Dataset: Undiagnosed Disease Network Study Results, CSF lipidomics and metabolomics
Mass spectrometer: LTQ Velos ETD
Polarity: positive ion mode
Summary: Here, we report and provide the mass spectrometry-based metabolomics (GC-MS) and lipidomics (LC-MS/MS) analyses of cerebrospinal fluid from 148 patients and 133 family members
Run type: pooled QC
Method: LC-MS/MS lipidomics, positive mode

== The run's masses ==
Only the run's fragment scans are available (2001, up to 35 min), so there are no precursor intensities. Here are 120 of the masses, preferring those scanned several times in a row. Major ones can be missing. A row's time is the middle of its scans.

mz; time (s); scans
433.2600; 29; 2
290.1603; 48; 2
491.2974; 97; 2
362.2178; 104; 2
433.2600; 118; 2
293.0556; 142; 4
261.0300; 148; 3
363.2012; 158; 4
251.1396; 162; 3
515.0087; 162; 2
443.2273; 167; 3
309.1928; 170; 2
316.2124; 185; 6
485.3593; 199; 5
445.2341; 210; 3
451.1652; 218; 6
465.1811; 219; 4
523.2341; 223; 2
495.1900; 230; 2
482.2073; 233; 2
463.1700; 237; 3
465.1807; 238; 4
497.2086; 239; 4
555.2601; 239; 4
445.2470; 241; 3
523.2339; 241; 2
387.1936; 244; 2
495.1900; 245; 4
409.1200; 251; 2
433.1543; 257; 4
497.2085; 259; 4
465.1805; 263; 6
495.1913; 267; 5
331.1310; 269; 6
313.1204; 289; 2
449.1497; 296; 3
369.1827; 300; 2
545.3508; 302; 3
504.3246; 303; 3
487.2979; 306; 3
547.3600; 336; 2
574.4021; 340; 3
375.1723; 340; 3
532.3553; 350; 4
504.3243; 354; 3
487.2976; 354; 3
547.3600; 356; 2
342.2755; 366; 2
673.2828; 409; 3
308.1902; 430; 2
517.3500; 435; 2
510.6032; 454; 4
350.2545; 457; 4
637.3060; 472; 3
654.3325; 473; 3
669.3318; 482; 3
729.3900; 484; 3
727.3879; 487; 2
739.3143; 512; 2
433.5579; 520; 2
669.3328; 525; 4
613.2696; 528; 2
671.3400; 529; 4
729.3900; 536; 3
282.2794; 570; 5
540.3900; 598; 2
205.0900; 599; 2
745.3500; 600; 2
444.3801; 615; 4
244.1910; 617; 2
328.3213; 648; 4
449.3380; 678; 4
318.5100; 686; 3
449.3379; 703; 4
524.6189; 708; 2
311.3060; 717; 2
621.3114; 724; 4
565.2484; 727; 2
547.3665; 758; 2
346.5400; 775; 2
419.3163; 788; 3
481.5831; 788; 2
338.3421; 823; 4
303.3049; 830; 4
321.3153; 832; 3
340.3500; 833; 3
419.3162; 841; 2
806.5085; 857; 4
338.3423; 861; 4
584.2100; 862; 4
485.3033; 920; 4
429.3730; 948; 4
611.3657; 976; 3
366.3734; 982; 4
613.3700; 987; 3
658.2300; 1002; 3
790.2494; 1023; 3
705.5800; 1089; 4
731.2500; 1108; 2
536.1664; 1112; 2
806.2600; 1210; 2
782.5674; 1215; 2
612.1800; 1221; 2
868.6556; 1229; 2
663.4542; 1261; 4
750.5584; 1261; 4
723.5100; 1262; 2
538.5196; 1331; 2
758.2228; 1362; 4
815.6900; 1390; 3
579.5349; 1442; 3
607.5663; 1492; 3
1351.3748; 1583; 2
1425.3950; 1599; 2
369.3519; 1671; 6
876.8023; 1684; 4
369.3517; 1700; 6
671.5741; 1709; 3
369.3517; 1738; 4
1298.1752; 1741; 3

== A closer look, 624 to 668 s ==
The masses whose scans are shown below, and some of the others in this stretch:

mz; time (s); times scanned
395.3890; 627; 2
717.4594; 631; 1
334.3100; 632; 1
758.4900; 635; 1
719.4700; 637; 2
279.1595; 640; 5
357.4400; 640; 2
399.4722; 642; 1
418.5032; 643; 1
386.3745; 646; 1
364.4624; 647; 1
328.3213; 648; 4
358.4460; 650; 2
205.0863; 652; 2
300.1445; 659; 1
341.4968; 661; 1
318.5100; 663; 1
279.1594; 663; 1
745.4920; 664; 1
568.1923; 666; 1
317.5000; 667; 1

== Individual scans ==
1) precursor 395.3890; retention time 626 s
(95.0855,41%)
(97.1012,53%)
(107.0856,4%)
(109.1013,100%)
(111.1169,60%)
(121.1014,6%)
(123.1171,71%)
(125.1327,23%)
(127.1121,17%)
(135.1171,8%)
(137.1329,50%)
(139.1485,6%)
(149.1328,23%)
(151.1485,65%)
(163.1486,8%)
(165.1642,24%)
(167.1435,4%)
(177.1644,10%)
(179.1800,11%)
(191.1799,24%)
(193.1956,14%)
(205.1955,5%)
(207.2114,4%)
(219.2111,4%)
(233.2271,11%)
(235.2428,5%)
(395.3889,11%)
Likely formula C26H50O2 ([M+H]+, ion C26H51O2+). Confidence 0.81.
Fragment ions:
m/z 95.0855 C7H11+
m/z 97.1012 C7H13+
m/z 109.1013 C8H13+
m/z 111.1169 C8H15+
m/z 121.1014 C9H13+
m/z 123.1171 C9H15+
m/z 125.1327 C9H17+
m/z 127.1121 C8H15O+
m/z 135.1171 C10H15+
m/z 137.1329 C10H17+
m/z 139.1485 C10H19+
m/z 149.1328 C11H17+
m/z 151.1485 C11H19+
m/z 163.1486 C12H19+
m/z 165.1642 C12H21+
m/z 177.1644 C13H21+
m/z 179.1800 C13H23+
m/z 191.1799 C14H23+
m/z 193.1956 C14H25+
m/z 205.1955 C15H25+
m/z 235.2428 C17H31+
m/z 395.3889 precursor

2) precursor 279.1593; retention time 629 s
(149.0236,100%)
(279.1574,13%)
Likely formula C16H22O4 ([M+H]+, ion C16H23O4+). Confidence 0.97. Class: Benzene and substituted derivatives.
Fragment ions:
m/z 149.0236 C8H5O3+
m/z 279.1574 precursor
Candidates for C16H22O4 [M+H]+, with the chance of each:
Dibutyl phthalate, CCCCOC(=O)c1ccccc1C(=O)OCCCC (37%)
Diisobutyl phthalate, CC(C)COC(=O)c1ccccc1C(=O)OCC(C)C (7%)
Octyl hydrogen phthalate, CCCCCCCCOC(=O)c1ccccc1C(=O)O (5%)
not listed (51%)

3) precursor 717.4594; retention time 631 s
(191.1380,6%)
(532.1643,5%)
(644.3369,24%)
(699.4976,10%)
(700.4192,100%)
Tentative composition C42H61N4O6+. This scan alone may not settle the call.

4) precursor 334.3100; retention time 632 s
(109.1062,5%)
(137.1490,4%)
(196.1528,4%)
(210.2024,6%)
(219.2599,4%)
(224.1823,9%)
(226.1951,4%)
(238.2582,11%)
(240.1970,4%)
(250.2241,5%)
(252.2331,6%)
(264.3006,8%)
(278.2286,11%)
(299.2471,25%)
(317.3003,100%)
Tentative composition C22H40NO+. This scan alone may not settle the call. Some main peaks are unassigned, so the spectrum may be mixed.

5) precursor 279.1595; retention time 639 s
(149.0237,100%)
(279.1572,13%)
Likely formula C16H22O4 ([M+H]+, ion C16H23O4+). Confidence 0.92.
Fragment ions:
m/z 149.0237 C8H5O3+
m/z 279.1572 precursor

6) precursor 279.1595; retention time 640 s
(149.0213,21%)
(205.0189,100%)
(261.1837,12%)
Tentative composition C16H23O4+. Some main peaks are unassigned, so the spectrum may be mixed.

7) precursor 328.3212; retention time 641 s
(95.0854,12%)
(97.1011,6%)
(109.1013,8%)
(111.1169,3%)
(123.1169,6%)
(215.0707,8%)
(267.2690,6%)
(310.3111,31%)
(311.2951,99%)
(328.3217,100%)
Likely NAE 18:0, CCCCCCCCCCCCCCCCCC(=O)NCCO or a close isomer (C20H41NO2, [M+H]+). Confidence 0.70.
Fragment ions:
m/z 95.0854 C7H11+
m/z 97.1011 C7H13+
m/z 109.1013 C8H13+
m/z 123.1169 C9H15+
m/z 267.2690 C18H35O+
m/z 310.3111 C20H40NO+
m/z 311.2951 C20H39O2+
m/z 328.3217 precursor

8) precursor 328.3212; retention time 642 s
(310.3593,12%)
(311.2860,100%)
Ion formula C20H42NO2+; adduct and structure open. This scan alone may not settle the call. Some main peaks are unassigned, so the spectrum may be mixed.

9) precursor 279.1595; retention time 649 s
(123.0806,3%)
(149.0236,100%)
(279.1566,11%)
Likely formula C16H22O4 ([M+H]+, ion C16H23O4+). Confidence 0.99.
Fragment ions:
m/z 149.0236 C8H5O3+
m/z 279.1566 precursor

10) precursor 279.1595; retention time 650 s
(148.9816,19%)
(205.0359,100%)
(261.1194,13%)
Ion formula C16H23O4+; adduct and structure open. This scan alone may not settle the call. Some main peaks are unassigned, so the spectrum may be mixed.

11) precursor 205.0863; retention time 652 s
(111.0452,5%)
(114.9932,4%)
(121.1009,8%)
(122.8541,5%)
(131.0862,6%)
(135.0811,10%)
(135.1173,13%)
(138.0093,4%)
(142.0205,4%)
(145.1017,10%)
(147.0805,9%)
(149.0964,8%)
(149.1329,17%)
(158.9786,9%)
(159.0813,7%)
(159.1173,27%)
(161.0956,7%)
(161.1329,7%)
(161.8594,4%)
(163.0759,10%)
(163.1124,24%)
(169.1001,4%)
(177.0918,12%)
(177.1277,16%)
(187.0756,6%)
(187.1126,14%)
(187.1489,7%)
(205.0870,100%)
Tentative composition C12H13O3+. This scan alone may not settle the call.

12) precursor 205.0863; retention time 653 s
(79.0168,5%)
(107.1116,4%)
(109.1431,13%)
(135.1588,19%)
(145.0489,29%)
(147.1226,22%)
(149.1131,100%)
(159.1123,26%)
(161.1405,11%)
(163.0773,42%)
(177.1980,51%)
Tentative composition C12H13O3+. This scan alone may not settle the call. Some main peaks are unassigned, so the spectrum may be mixed.

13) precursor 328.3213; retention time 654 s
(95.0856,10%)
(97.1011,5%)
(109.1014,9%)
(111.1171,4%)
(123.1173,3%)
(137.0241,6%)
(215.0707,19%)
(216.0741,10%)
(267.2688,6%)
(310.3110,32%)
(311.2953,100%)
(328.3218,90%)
Likely NAE 18:0, CCCCCCCCCCCCCCCCCC(=O)NCCO or a close isomer (C20H41NO2, [M+H]+). Confidence 0.72. Class: Organonitrogen compounds.
Fragment ions:
m/z 95.0856 C7H11+
m/z 97.1011 C7H13+
m/z 109.1014 C8H13+
m/z 267.2688 C18H35O+
m/z 310.3110 C20H40NO+
m/z 311.2953 C20H39O2+
m/z 328.3218 precursor

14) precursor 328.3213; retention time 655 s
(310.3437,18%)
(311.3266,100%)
Ion formula C20H42NO2+; adduct and structure open. Some main peaks are unassigned, so the spectrum may be mixed.

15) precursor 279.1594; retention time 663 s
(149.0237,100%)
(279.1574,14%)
Likely formula C16H22O4 ([M+H]+, ion C16H23O4+). Confidence 0.97.
Fragment ions:
m/z 149.0237 C8H5O3+
m/z 279.1574 precursor
Candidates for C16H22O4 [M+H]+, with the chance of each:
Dibutyl phthalate, CCCCOC(=O)c1ccccc1C(=O)OCCCC (37%)
Diisobutyl phthalate, CC(C)COC(=O)c1ccccc1C(=O)OCC(C)C (6%)
Octyl hydrogen phthalate, CCCCCCCCOC(=O)c1ccccc1C(=O)O (6%)
not listed (51%)

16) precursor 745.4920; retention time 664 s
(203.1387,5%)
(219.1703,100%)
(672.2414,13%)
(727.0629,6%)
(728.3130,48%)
Tentative composition C44H65N4O6+. This ion alone may not settle the call. Confidence 0.74.
Fragment ions:
m/z 203.1387 C9H19N2O3+
m/z 219.1703 C10H23N2O3+

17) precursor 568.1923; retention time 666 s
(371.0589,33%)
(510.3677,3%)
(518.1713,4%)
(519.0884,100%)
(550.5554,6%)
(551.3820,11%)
Reads as siloxane background ion. This scan alone may not settle the call. Confidence 0.93.

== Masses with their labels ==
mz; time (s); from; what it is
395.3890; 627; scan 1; probably C26H50O2 [M+H]+
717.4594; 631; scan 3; tentatively C42H61N4O6+
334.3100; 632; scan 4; tentatively C22H40NO+ (the spectrum may be mixed)
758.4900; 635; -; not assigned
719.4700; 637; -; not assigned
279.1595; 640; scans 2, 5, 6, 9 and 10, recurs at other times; probably C16H22O4 [M+H]+ (perhaps background, or a peak's tail)
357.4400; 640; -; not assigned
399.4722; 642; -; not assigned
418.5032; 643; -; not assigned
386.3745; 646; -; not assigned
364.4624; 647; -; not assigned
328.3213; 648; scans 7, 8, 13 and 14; likely NAE 18:0 or an isomer, C20H41NO2 [M+H]+
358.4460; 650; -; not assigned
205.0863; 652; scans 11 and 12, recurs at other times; tentatively C12H13O3+ (perhaps background, or a peak's tail)
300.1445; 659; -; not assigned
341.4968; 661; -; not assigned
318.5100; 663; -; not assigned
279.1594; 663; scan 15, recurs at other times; probably C16H22O4 [M+H]+ (perhaps background, or a peak's tail)
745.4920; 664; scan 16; tentatively C44H65N4O6+
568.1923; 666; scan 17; probably a siloxane background ion
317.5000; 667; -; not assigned